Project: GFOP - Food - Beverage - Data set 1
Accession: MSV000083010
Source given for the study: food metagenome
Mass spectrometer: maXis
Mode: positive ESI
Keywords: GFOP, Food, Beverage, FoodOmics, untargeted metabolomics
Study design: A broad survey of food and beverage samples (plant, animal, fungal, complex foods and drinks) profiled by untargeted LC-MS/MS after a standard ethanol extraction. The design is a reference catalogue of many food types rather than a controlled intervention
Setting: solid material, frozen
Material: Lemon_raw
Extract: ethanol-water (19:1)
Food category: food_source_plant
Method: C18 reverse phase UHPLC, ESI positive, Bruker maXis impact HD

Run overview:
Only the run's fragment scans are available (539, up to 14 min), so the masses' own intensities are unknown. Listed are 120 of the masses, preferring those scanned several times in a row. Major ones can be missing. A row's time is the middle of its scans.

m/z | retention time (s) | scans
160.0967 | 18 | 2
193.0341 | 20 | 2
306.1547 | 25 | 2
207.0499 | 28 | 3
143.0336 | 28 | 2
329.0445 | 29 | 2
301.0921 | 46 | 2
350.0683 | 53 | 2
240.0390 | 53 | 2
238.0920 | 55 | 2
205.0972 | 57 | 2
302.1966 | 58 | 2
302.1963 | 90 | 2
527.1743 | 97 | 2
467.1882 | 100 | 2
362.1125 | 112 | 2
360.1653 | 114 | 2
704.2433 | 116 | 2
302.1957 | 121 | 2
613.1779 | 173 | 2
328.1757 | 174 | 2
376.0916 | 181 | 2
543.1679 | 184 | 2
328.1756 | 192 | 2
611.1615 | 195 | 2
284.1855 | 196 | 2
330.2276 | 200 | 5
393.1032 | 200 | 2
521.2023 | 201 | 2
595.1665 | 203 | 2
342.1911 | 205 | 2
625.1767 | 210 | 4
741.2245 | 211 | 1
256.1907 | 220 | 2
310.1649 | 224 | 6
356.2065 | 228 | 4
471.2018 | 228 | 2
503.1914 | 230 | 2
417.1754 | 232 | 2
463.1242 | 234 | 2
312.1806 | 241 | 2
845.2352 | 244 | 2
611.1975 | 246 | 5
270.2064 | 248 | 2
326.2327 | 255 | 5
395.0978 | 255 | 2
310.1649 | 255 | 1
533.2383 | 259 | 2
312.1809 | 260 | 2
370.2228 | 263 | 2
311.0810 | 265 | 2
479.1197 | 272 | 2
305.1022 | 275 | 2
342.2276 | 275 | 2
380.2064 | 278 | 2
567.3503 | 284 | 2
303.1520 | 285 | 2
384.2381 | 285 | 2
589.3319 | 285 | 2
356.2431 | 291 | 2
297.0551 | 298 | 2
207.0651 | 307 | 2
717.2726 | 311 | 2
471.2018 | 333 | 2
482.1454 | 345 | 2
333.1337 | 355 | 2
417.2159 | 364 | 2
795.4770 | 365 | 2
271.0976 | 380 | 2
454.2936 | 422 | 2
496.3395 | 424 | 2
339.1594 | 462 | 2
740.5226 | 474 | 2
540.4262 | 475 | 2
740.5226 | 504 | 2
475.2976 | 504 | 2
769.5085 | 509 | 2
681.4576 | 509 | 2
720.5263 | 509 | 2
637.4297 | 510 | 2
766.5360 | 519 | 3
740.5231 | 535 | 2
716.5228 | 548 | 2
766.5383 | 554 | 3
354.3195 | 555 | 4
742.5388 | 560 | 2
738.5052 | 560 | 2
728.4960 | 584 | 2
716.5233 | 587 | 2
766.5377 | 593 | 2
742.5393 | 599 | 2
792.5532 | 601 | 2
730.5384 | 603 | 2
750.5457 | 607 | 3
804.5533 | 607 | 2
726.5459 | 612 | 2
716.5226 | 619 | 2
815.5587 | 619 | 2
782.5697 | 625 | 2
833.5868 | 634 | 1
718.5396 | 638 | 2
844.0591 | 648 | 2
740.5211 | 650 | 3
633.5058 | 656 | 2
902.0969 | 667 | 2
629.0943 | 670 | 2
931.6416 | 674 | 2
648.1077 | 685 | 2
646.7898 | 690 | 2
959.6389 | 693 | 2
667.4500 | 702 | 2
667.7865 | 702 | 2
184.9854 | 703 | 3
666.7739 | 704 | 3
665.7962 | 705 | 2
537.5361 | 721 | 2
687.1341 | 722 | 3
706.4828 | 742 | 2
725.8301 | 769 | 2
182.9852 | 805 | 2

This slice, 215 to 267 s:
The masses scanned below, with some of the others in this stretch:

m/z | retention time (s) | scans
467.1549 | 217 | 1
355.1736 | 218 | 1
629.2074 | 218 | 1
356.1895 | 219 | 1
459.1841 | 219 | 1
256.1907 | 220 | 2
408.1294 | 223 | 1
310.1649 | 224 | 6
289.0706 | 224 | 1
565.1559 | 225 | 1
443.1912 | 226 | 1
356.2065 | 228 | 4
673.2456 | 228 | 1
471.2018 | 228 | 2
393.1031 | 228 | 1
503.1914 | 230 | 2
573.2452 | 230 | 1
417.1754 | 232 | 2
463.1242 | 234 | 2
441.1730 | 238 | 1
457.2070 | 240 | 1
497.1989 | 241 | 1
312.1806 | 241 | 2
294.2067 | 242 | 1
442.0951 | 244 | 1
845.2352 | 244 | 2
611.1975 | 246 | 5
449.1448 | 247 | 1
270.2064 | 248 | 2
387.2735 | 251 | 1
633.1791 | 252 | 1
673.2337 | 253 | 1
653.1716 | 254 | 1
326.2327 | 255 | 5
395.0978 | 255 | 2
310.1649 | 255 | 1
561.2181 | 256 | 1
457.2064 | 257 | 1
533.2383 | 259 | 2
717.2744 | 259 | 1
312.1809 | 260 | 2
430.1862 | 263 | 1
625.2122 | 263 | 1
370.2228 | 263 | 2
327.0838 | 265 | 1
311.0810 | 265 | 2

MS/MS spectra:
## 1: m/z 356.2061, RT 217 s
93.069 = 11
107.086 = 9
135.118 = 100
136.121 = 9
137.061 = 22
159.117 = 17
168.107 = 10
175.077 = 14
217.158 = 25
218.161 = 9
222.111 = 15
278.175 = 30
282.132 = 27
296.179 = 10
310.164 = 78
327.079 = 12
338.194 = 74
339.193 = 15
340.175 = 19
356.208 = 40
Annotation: Ion C18H30NO6+, likely [M+H]+ of C18H29NO6; structure open. This scan alone may not settle the call. Estimated probability 0.80.
Peak assignments:
  m/z 93.069 C7H9+
  m/z 107.086 C8H11+
  m/z 135.118 C10H15+
  m/z 159.117 C12H15+ loss of C6H15NO6
  m/z 217.158 C15H21O+ loss of C3H9NO5
  m/z 222.111 C12H16NO3+ loss of C6H14O3
  m/z 278.175 C16H24NO3+ loss of C2H6O3
  m/z 310.164 C16H24NO5+ loss of C2H6O
  m/z 340.175 C17H26NO6+ loss of CH4
  m/z 356.208 C18H30NO6+ (precursor)

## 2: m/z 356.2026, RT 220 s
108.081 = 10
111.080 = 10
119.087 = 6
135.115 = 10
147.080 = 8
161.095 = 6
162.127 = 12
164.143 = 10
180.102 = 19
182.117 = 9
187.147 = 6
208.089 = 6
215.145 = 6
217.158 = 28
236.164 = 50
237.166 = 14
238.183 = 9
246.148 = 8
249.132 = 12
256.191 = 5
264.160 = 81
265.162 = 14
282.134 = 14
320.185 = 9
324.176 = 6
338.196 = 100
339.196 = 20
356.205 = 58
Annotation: Fragments with one fitting formula: 164.143 C11H18N+, 162.127 C11H16N+, 111.080 C7H11O+, 108.081 C7H10N+.

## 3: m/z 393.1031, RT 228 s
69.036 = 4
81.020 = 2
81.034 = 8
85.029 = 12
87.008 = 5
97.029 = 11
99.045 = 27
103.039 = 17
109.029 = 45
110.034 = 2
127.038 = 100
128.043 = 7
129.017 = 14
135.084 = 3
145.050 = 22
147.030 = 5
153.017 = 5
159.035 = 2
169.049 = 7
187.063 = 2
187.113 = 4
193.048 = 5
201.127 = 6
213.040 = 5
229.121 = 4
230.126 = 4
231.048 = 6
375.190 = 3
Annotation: Composition C15H21O12+; not identified further. Estimated probability 0.98.
Peak assignments:
  m/z 81.034 C5H5O+
  m/z 87.008 C3H3O3+
  m/z 97.029 C5H5O2+
  m/z 103.039 C4H7O3+
  m/z 109.029 C6H5O2+
  m/z 127.038 C6H7O3+
  m/z 129.017 C5H5O4+
  m/z 145.050 C6H9O4+
  m/z 169.049 C8H9O4+
  m/z 213.040 C9H9O6+ loss of C6H12O6

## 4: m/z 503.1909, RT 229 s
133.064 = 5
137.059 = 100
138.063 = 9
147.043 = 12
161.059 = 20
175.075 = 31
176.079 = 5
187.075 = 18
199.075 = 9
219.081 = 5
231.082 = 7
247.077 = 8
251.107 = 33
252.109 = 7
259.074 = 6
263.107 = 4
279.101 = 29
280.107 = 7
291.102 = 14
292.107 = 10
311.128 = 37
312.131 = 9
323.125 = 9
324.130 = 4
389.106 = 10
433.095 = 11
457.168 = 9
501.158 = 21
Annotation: Composition C26H31O10+; not identified further. Estimated probability 1.00. Likely class: 2-arylbenzofuran flavonoids.
Peak assignments:
  m/z 133.064 C9H9O+
  m/z 137.059 C8H9O2+
  m/z 147.043 C9H7O2+
  m/z 161.059 C10H9O2+
  m/z 175.075 C11H11O2+
  m/z 187.075 C12H11O2+
  m/z 199.075 C13H11O2+
  m/z 219.081 C16H11O+
  m/z 251.107 C17H15O2+
  m/z 259.074 C18H11O2+
  m/z 263.107 C18H15O2+
  m/z 279.101 C18H15O3+
  m/z 291.102 C19H15O3+
  m/z 311.128 C19H19O4+ loss of C7H12O6

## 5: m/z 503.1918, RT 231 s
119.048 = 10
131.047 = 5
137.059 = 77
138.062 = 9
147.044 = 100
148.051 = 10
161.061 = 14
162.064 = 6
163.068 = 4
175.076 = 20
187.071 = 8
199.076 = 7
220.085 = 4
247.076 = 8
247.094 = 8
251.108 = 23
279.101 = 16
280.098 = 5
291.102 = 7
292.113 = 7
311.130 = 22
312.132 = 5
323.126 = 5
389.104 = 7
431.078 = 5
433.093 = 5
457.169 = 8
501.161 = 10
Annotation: [M+H-H2O]+ of C26H32O11; probably Dehydrodiconiferyl alcohol 4-O-beta-D-glucopyranoside, COc1cc(C2Oc3c(OC)cc(C=CCO)cc3C2CO)ccc1OC1OC(CO)C(O)C(O)C1O or a near isomer. Estimated probability 0.74.
Ranked candidates for C26H32O11 [M+H-H2O]+:
  Dehydrodiconiferyl alcohol 4-O-beta-D-glucopyranoside, COc1cc(C2Oc3c(OC)cc(C=CCO)cc3C2CO)ccc1OC1OC(CO)C(O)C(O)C1O, p=0.45
  not listed, p=0.55
Peak assignments:
  m/z 119.048 C8H7O+
  m/z 137.059 C8H9O2+
  m/z 147.044 C9H7O2+
  m/z 175.076 C11H11O2+
  m/z 199.076 C13H11O2+
  m/z 247.076 C17H11O2+
  m/z 279.101 C18H15O3+
  m/z 291.102 C19H15O3+
  m/z 323.126 C20H19O4+ loss of C6H12O6

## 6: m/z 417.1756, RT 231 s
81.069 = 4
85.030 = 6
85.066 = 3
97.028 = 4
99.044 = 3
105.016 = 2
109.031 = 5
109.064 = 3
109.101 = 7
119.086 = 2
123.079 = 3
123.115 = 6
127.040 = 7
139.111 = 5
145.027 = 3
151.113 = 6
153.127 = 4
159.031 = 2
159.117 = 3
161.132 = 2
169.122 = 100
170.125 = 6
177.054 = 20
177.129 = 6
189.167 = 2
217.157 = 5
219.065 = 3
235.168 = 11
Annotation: Ion C19H29O10+, likely [M+H]+ of C19H28O10; structure open. This scan alone may not settle the call. Estimated probability 0.70.
Peak assignments:
  m/z 109.101 C8H13+
  m/z 139.111 C9H15O+
  m/z 153.127 C10H17O+
  m/z 169.122 C10H17O2+
  m/z 177.054 C10H9O3+
  m/z 235.168 C15H23O2+ loss of C4H6O8

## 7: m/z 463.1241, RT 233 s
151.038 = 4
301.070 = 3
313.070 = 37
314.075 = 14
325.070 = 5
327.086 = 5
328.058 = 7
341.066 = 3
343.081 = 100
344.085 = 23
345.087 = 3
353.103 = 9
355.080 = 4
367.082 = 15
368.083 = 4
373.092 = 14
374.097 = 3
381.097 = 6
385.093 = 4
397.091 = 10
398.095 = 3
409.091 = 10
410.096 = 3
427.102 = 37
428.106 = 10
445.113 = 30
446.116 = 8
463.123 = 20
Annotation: Formula C22H22O11, ion [M+H]+. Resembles Scoparin (COc1cc(-c2cc(=O)c3c(O)cc(O)c(C4OC(CO)C(O)C(O)C4O)c3o2)ccc1O) but not peak for peak; possibly an isomer. The spectrum does not separate it from Isoscoparin (COc1cc(-c2cc(=O)c3c(O)c(C4OC(CO)C(O)C(O)C4O)c(O)cc3o2)ccc1O). Compound class: Flavonoids.
Peak assignments:
  m/z 313.070 C17H13O6+ loss of C5H10O5
  m/z 325.070 C18H13O6+ loss of C4H10O5
  m/z 343.081 C18H15O7+ loss of C4H8O4
  m/z 353.103 C20H17O6+ loss of C2H6O5
  m/z 355.080 C19H15O7+ loss of C3H8O4
  m/z 367.082 C20H15O7+
  m/z 373.092 C19H17O8+ loss of C3H6O3
  m/z 385.093 C20H17O8+ loss of C2H6O3
  m/z 397.091 C21H17O8+
  m/z 409.091 C22H17O8+ loss of 3 H2O
  m/z 427.102 C22H19O9+ loss of 2 H2O
  m/z 445.113 C22H21O10+ loss of H2O
  m/z 463.123 C22H23O11+ (precursor)

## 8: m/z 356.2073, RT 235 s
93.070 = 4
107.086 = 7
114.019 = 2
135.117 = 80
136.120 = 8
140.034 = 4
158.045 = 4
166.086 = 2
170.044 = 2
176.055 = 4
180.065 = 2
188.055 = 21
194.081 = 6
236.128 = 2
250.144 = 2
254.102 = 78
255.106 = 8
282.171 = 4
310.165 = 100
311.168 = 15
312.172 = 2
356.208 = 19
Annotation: Ion C18H30NO6+, likely [M+H]+ of C18H29NO6; structure open. Estimated probability 0.77.
Peak assignments:
  m/z 107.086 C8H11+
  m/z 135.117 C10H15+
  m/z 176.055 C6H10NO5+ loss of C12H20O
  m/z 188.055 C7H10NO5+ loss of C11H20O
  m/z 194.081 C10H12NO3+ loss of C8H18O3
  m/z 254.102 C12H16NO5+ loss of C6H14O
  m/z 310.165 C16H24NO5+ loss of C2H6O
  m/z 356.208 C18H30NO6+ (precursor)

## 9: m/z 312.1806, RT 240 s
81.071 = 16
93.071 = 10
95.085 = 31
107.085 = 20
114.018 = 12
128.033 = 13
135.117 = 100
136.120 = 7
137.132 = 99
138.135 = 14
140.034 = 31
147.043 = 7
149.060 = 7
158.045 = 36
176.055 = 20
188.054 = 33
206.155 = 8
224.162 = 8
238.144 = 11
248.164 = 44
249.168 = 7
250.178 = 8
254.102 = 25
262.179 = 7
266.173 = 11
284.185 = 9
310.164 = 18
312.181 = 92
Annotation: Composition C16H26NO5+; not identified further. Estimated probability 0.98.
Peak assignments:
  m/z 93.071 C7H9+
  m/z 95.085 C7H11+
  m/z 107.085 C8H11+
  m/z 114.018 C4H4NO3+ loss of C12H22O2
  m/z 128.033 C5H6NO3+ loss of C11H20O2
  m/z 135.117 C10H15+ loss of C6H11NO5
  m/z 137.132 C10H17+ loss of C6H9NO5
  m/z 140.034 C6H6NO3+ loss of C10H20O2
  m/z 147.043 C9H7O2+
  m/z 149.060 C9H9O2+ loss of C7H17NO3
  m/z 158.045 C6H8NO4+ loss of C10H18O
  m/z 176.055 C6H10NO5+ loss of C10H16
  m/z 188.054 C7H10NO5+ loss of C9H16
  m/z 206.155 C13H20NO+ loss of C3H6O4
  m/z 238.144 C13H20NO3+ loss of C3H6O2
  m/z 248.164 C15H22NO2+ loss of CH2O2 + H2O
  m/z 254.102 C12H16NO5+ loss of C4H10
  m/z 284.185 C15H26NO4+ loss of CO
  m/z 312.181 C16H26NO5+ (precursor)

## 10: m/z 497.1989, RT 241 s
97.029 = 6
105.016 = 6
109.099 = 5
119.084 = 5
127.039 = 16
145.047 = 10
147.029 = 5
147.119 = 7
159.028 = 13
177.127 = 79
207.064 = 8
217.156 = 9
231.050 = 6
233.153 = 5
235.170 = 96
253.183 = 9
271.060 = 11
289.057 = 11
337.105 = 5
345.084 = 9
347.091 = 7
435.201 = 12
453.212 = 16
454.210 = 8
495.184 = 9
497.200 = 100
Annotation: Ion C22H34NaO11+, likely [M+Na]+ of C22H34O11; structure open. This scan alone may not settle the call. Estimated probability 0.88.
Peak assignments:
  m/z 97.029 C5H5O2+
  m/z 119.084 C9H11+
  m/z 127.039 C6H7O3+
  m/z 145.047 C4H10NaO4+
  m/z 147.029 C5H7O5+
  m/z 159.028 C6H7O5+
  m/z 177.127 C12H17O+
  m/z 207.064 C11H11O4+
  m/z 217.156 C13H22NaO+
  m/z 231.050 C9H11O7+
  m/z 233.153 C15H21O2+
  m/z 235.170 C15H23O2+
  m/z 271.060 C15H11O5+
  m/z 497.200 C22H34NaO11+ (precursor)

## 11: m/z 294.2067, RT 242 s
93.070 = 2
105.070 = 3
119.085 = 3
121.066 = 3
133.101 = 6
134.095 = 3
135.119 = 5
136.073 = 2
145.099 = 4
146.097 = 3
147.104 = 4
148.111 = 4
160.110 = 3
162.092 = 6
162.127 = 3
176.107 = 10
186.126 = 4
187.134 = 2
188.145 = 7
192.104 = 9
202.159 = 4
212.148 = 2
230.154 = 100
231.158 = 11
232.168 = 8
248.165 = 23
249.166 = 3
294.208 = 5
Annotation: Ion C17H28NO3+, likely [M+H]+ of C17H27NO3; structure open. Estimated probability 0.76.
Peak assignments:
  m/z 133.101 C10H13+ loss of C7H15NO3
  m/z 148.111 C10H14N+ loss of C7H14O3
  m/z 162.092 C10H12NO+ loss of C7H16O2
  m/z 176.107 C11H14NO+ loss of C6H14O2
  m/z 202.159 C14H20N+ loss of C3H8O3
  m/z 230.154 C15H20NO+
  m/z 248.165 C15H22NO2+ loss of C2H6O
  m/z 294.208 C17H28NO3+ (precursor)

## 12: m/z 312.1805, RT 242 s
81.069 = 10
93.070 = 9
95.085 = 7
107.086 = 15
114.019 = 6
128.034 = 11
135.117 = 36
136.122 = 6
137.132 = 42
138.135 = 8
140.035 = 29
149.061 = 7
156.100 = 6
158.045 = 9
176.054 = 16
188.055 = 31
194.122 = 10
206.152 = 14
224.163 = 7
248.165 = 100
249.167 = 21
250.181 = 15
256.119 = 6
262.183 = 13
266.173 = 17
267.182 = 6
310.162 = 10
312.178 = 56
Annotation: Formula candidates: C16H26NO5+ 0.88. The first would be C16H25NO5 as [M+H]+. Assuming C16H26NO5+: fragment formulas: 250.181 C15H24NO2+, 248.165 C15H22NO2+, 224.163 C13H22NO2+, 188.055 C7H10NO5+, 158.045 C6H8NO4+, 140.035 C6H6NO3+, 137.132 C10H17+, 135.117 C10H15+, 128.034 C5H6NO3+, 114.019 C4H4NO3+, 107.086 C8H11+, 95.085 C7H11+, 93.070 C7H9+, 81.069 C6H9+. Precursor loses CH2O2 + H2O to 248.165.

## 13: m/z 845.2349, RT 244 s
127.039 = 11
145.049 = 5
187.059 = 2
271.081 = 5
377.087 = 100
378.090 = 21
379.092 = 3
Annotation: Composition C36H45O23+; not identified further. Estimated probability 0.99.
Peak assignments:
  m/z 127.039 C6H7O3+
  m/z 145.049 C6H9O4+
  m/z 271.081 C12H15O7+
  m/z 377.087 C18H17O9+

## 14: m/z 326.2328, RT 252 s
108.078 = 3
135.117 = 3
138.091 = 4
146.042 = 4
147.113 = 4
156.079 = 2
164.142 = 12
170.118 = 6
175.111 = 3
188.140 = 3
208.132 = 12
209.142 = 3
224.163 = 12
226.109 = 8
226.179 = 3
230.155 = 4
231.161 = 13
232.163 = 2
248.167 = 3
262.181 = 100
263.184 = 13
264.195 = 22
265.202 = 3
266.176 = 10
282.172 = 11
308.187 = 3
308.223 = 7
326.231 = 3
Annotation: Ion C18H32NO4+, likely [M+H]+ of C18H31NO4; structure open. Estimated probability 0.91.
Ranked candidates for C18H31NO4 [M+H]+:
  CCCC(NOCC)=C1C(=O)CC(C2COCCC2C)CC1O, p=0.04
  CCOC1OC(C(=O)N2CCCC2)=CC(C(C)C)C1CCCO, p=0.04
  CCOC(C)C=CC=CC(O)CCC=CC(=O)NCC(C)(C)O, p=0.04
  CCOC1OC(C(=O)NCC2CC2)=CC(C(C)C)C1CCCO, p=0.03
  not listed, p=0.85
Peak assignments:
  m/z 164.142 C11H18N+ loss of C7H14O4
  m/z 170.118 C9H16NO2+ loss of C9H16O2
  m/z 208.132 C12H18NO2+ loss of C6H14O2
  m/z 231.161 C15H21NO+•
  m/z 262.181 C16H24NO2+
  m/z 264.195 C16H26NO2+ loss of C2H6O2
  m/z 266.176 C15H24NO3+ loss of C3H8O
  m/z 308.223 C18H30NO3+ loss of H2O
  m/z 326.231 C18H32NO4+ (precursor)

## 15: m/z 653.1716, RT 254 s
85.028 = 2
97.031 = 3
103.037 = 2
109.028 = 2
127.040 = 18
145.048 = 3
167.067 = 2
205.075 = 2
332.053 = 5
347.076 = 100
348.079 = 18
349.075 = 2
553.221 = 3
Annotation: Composition C29H33O17+; not identified further. Estimated probability 1.00.
Peak assignments:
  m/z 127.040 C6H7O3+
  m/z 347.076 C17H15O8+

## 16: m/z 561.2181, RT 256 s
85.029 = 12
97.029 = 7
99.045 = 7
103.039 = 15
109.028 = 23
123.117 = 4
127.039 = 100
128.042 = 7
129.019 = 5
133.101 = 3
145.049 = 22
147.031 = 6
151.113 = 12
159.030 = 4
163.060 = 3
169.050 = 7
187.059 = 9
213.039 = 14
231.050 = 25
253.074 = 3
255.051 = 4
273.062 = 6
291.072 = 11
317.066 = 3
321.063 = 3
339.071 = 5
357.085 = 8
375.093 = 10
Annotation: Ion C25H37O14+, likely [M+H]+ of C25H36O14; structure open. Estimated probability 0.89.
Peak assignments:
  m/z 85.029 C4H5O2+
  m/z 97.029 C5H5O2+
  m/z 99.045 C5H7O2+
  m/z 103.039 C4H7O3+
  m/z 109.028 C6H5O2+
  m/z 127.039 C6H7O3+
  m/z 129.019 C5H5O4+
  m/z 145.049 C6H9O4+
  m/z 151.113 C10H15O+
  m/z 159.030 C6H7O5+
  m/z 169.050 C8H9O4+
  m/z 187.059 C8H11O5+
  m/z 213.039 C9H9O6+
  m/z 231.050 C9H11O7+
  m/z 291.072 C11H15O9+
  m/z 339.071 C15H15O9+
  m/z 375.093 C15H19O11+ loss of C10H18O3

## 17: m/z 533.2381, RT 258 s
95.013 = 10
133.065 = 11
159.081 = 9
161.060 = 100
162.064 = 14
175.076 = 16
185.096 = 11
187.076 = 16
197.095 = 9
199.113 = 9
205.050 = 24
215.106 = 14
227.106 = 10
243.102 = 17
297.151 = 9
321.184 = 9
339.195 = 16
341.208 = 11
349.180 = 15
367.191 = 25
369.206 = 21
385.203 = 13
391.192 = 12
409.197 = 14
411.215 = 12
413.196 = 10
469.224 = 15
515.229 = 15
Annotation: Ion C28H37O10+, likely [M+H]+ of C28H36O10; structure open. Estimated probability 0.94.
Ranked candidates for C28H36O10 [M+H]+:
  Nomilinic acid, CC(=O)OC(CC(=O)O)C1(C)C(C(C)(C)O)CC(=O)C2(C)C1CCC1(C)C(c3ccoc3)OC(=O)C3OC312, p=0.41
  CC(=O)OC1CC(=O)OCC12C(C(C)(C)O)CC(O)C1(C)C2CCC2(C)C(c3ccoc3)OC(=O)C3OC321, p=0.03
  CC(=O)OC1CC2C(C)(C)OC(=O)CC(O)C2(C)C2C(O)CC3(C)C(c4ccoc4)OC(=O)C4OC43C12C, p=0.03
  CC(=O)OC1CC(=O)OC(C)(C)C2C(O)C(O)C3(C)C(CCC4(C)C(c5ccoc5)OC(=O)C5OC543)C12C (in silico), p=0.03
  CC(=O)OC(C)(C)C1C(=O)CC2(C)C(CCC3(C)C(c4ccoc4)OC(=O)C4OC432)C1(C)C(O)CC(=O)O, p=0.03
  not listed, p=0.47
Peak assignments:
  m/z 95.013 C5H3O2+
  m/z 133.065 C9H9O+
  m/z 161.060 C10H9O2+
  m/z 175.076 C11H11O2+
  m/z 185.096 C13H13O+
  m/z 187.076 C12H11O2+
  m/z 197.095 C14H13O+
  m/z 205.050 C11H9O4+
  m/z 215.106 C14H15O2+
  m/z 227.106 C15H15O2+
  m/z 243.102 C15H15O3+
  m/z 321.184 C22H25O2+
  m/z 339.195 C22H27O3+ loss of C6H10O7
  m/z 349.180 C23H25O3+ loss of C5H12O7
  m/z 367.191 C23H27O4+ loss of C5H10O6
  m/z 369.206 C23H29O4+ loss of C5H8O6
  m/z 391.192 C25H27O4+
  m/z 411.215 C25H31O5+ loss of C3H6O5
  m/z 413.196 C24H29O6+ loss of C4H8O4
  m/z 515.229 C28H35O9+ loss of H2O

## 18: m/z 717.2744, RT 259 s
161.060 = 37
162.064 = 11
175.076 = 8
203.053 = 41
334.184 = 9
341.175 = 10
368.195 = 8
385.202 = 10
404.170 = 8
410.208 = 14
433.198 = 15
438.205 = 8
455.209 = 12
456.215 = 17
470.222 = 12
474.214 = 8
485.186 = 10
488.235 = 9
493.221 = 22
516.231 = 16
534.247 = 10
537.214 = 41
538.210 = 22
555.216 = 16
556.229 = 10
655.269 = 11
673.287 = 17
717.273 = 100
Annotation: Ion formula probably C34H46NaO15+. Estimated probability 0.54.
Peak assignments:
  m/z 161.060 C10H9O2+
  m/z 203.053 C6H12NaO6+
  m/z 341.175 C21H25O4+
  m/z 368.195 C21H29NaO4+•
  m/z 385.202 C23H29O5+
  m/z 433.198 C25H30NaO5+
  m/z 438.205 C26H30O6+•
  m/z 455.209 C17H36NaO12+
  m/z 456.215 C26H32O7+•
  m/z 485.186 C19H33O14+
  m/z 516.231 C26H37NaO9+•
  m/z 534.247 C28H38O10+•
  m/z 537.214 C21H38NaO14+ loss of C13H8O
  m/z 717.273 C34H46NaO15+ (precursor)

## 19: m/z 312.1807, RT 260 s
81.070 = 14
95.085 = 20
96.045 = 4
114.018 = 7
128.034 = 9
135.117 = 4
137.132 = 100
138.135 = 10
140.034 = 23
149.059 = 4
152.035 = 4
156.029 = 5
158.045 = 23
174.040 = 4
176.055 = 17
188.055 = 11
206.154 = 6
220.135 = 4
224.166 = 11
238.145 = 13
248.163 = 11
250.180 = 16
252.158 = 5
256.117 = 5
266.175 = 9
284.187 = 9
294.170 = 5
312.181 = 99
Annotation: Ion C16H26NO5+, likely [M+H]+ of C16H25NO5; structure open. Estimated probability 0.75.
Peak assignments:
  m/z 81.070 C6H9+
  m/z 95.085 C7H11+
  m/z 114.018 C4H4NO3+ loss of C12H22O2
  m/z 128.034 C5H6NO3+ loss of C11H20O2
  m/z 135.117 C10H15+ loss of C6H11NO5
  m/z 137.132 C10H17+ loss of C6H9NO5
  m/z 140.034 C6H6NO3+ loss of C10H20O2
  m/z 149.059 C9H9O2+ loss of C7H17NO3
  m/z 156.029 C6H6NO4+ loss of C10H20O
  m/z 158.045 C6H8NO4+ loss of C10H18O
  m/z 176.055 C6H10NO5+ loss of C10H16
  m/z 188.055 C7H10NO5+ loss of C9H16
  m/z 206.154 C13H20NO+ loss of C3H6O4
  m/z 248.163 C15H22NO2+ loss of CH2O2 + H2O
  m/z 250.180 C15H24NO2+ loss of CH2O3
  m/z 252.158 C14H22NO3+ loss of C2H4O2
  m/z 256.117 C12H18NO5+ loss of C4H8
  m/z 266.175 C15H24NO3+ loss of CH2O2
  m/z 294.170 C16H24NO4+ loss of H2O
  m/z 312.181 C16H26NO5+ (precursor)

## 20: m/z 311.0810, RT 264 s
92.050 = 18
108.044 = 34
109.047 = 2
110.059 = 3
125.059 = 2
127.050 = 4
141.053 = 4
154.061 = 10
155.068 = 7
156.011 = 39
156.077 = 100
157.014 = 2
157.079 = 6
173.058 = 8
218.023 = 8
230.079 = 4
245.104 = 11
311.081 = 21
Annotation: Likely Sulfadimethoxine, COc1cc(NS(=O)(=O)c2ccc(N)cc2)nc(OC)n1 (C12H14N4O4S, [M+H]+). Estimated probability 0.79. Likely class: Benzene and substituted derivatives.
Ranked candidates for C12H14N4O4S [M+H]+:
  Sulfadimethoxine, COc1cc(NS(=O)(=O)c2ccc(N)cc2)nc(OC)n1, p=0.79
  sulphamoprine, COc1cc(OC)nc(NS(=O)(=O)c2ccc(N)cc2)n1, p=0.09
  Sulfadoxine, COc1ncnc(NS(=O)(=O)c2ccc(N)cc2)c1OC, p=0.05
  not listed, p=0.07
Peak assignments:
  m/z 92.050 C6H6N+ (*c1ccc(N)cc1)
  m/z 108.044 C6H6NO+
  m/z 154.061 C6H8N3O2+ (*Nc1cc(OC)nc(OC)n1)
  m/z 156.011 C6H6NO2S+ (*S(=O)(=O)c1ccc(N)cc1)
  m/z 156.077 C6H10N3O2+ (*Nc1cc(OC)nc(OC)n1)
  m/z 218.023 C6H8N3O4S+ (*S(=O)(=O)Nc1cc(OC)nc(OC)n1)
  m/z 245.104 C12H13N4O2+ loss of H2O2S
  m/z 311.081 C12H15N4O4S+ (precursor)

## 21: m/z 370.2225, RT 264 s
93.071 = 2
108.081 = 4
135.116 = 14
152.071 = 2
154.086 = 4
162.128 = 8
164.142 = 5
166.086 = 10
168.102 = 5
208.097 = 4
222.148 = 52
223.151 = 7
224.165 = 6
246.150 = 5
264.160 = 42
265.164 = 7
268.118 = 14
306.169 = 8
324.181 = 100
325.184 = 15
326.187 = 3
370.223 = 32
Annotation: Ion formula probably C19H32NO6+. Estimated probability 0.53.
Peak assignments:
  m/z 108.081 C7H10N+
  m/z 135.116 C10H15+
  m/z 162.128 C11H16N+
  m/z 166.086 C9H12NO2+
  m/z 168.102 C9H14NO2+
  m/z 208.097 C11H14NO3+ loss of C8H18O3
  m/z 222.148 C13H20NO2+ loss of C6H12O4
  m/z 264.160 C15H22NO3+ loss of C4H10O3
  m/z 268.118 C13H18NO5+ loss of C6H14O
  m/z 306.169 C17H24NO4+
  m/z 324.181 C17H26NO5+ loss of C2H6O
  m/z 370.223 C19H32NO6+ (precursor)

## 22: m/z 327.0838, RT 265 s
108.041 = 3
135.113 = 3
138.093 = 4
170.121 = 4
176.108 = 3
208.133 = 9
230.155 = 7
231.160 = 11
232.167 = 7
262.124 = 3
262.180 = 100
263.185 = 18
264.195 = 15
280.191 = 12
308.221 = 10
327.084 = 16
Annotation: Composition C16H16NaO6+; not identified further. This ion alone may not settle the call. Some main peaks are unassigned, so the spectrum may be mixed.

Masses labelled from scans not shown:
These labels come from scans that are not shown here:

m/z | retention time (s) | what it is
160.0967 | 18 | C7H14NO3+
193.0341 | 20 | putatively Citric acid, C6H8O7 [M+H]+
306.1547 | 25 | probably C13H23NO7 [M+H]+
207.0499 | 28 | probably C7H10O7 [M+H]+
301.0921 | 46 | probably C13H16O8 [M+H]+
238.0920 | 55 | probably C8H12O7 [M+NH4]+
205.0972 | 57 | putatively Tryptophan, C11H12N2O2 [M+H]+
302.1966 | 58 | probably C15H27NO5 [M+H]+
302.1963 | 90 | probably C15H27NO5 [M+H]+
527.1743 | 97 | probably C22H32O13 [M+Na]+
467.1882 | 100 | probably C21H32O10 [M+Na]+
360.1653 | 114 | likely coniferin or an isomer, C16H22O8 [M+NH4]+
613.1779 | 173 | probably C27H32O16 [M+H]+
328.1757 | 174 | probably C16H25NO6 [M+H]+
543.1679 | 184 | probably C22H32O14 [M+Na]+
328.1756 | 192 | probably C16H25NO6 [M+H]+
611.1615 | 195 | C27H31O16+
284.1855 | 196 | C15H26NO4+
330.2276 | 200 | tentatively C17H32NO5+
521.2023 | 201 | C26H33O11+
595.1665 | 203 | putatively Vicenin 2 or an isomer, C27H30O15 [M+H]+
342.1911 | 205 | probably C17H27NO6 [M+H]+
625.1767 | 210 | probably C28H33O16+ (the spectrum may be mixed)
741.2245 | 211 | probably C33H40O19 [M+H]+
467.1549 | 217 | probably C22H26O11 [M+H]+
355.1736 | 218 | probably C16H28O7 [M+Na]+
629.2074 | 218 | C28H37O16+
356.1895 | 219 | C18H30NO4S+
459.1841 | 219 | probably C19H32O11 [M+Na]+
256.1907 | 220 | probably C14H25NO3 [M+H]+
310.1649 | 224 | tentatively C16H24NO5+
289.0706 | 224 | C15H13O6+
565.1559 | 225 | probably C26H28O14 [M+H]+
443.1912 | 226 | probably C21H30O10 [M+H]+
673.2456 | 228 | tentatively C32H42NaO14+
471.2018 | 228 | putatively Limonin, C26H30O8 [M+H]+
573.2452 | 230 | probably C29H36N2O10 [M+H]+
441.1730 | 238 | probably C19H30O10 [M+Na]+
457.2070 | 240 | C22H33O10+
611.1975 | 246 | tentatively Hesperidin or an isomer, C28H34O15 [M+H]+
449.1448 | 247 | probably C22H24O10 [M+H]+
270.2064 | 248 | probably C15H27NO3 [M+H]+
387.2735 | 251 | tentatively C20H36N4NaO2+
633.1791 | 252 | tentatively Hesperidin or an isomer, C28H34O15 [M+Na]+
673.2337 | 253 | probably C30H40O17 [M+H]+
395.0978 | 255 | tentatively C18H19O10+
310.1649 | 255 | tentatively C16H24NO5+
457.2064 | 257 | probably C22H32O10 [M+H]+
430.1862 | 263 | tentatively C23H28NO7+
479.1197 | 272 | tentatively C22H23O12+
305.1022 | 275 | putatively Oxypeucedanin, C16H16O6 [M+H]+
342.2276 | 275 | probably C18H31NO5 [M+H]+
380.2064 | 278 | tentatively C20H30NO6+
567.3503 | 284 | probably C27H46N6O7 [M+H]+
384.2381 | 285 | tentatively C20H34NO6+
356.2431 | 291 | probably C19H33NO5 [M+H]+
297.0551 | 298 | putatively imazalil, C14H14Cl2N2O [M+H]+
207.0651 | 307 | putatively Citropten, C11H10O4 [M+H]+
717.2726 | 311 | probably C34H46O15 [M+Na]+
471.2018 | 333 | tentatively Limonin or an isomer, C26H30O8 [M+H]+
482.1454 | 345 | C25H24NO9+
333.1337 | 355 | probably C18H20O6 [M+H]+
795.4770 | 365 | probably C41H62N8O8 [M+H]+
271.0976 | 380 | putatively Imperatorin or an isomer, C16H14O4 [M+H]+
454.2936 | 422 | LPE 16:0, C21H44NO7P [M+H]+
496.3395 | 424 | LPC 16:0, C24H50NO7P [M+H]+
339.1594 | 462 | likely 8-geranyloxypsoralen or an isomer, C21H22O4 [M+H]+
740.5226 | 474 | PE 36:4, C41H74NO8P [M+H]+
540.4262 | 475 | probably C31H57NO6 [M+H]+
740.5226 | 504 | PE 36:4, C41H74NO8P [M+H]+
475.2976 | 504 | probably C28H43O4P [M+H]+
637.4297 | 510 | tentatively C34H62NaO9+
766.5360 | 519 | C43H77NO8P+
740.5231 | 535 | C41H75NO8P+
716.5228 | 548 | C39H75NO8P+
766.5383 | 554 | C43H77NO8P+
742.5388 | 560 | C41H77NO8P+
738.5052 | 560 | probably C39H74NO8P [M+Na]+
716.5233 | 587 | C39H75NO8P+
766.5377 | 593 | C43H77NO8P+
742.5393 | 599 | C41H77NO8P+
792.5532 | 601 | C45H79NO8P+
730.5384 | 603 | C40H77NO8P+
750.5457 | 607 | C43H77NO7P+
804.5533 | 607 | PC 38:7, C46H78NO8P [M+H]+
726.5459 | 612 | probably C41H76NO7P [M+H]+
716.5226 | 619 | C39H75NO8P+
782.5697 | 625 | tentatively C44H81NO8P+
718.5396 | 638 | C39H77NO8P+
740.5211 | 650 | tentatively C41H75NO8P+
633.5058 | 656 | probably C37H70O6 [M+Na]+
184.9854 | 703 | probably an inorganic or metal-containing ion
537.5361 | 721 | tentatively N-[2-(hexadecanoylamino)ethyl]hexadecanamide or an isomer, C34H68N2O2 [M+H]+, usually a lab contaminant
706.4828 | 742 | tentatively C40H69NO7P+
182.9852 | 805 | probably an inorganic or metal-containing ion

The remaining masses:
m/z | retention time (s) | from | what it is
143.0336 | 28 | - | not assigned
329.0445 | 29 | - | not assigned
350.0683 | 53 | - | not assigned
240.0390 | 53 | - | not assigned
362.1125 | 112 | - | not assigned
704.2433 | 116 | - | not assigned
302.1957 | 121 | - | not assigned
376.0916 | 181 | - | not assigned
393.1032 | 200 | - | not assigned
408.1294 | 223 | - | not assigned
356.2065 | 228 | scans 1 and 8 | probably C18H29NO6 [M+H]+
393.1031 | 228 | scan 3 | C15H21O12+
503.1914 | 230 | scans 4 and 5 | likely Dehydrodiconiferyl alcohol 4-O-beta-D-glucopyranoside or an isomer, C26H32O11 [M+H-H2O]+
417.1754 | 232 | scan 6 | probably C19H28O10 [M+H]+
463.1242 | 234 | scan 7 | tentatively Scoparin or an isomer, C22H22O11 [M+H]+
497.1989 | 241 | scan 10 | probably C22H34O11 [M+Na]+
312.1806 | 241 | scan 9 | C16H26NO5+
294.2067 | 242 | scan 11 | probably C17H27NO3 [M+H]+
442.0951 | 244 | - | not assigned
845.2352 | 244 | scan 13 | C36H45O23+
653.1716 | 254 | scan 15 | C29H33O17+
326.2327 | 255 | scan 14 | probably C18H31NO4 [M+H]+
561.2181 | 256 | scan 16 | probably C25H36O14 [M+H]+
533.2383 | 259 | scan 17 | probably C28H36O10 [M+H]+
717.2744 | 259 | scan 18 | tentatively C34H46NaO15+
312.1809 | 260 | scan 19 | probably C16H25NO5 [M+H]+
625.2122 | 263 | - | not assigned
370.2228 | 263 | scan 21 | tentatively C19H32NO6+
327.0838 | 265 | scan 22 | probably C16H16NaO6+ (the spectrum may be mixed)
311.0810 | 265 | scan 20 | likely Sulfadimethoxine, C12H14N4O4S [M+H]+, often an added standard
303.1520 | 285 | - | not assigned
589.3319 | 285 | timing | probably [M+Na]+ of the molecule that gives 567.3503 (C27H46N6O7)
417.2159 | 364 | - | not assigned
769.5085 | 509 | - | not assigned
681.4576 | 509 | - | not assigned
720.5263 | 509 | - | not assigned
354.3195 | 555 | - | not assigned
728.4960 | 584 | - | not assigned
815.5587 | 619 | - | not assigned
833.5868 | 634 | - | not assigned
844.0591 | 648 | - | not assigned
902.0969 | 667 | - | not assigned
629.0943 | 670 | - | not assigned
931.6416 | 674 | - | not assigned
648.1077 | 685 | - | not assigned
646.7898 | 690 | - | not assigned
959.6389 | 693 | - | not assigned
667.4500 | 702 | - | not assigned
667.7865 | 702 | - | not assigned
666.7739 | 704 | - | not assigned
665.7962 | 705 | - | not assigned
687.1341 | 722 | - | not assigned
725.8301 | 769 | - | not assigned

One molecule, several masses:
- At 284 s, 2 masses probably come from one molecule, C27H46N6O7: 567.3503 [M+H]+ and 589.3319 [M+Na]+.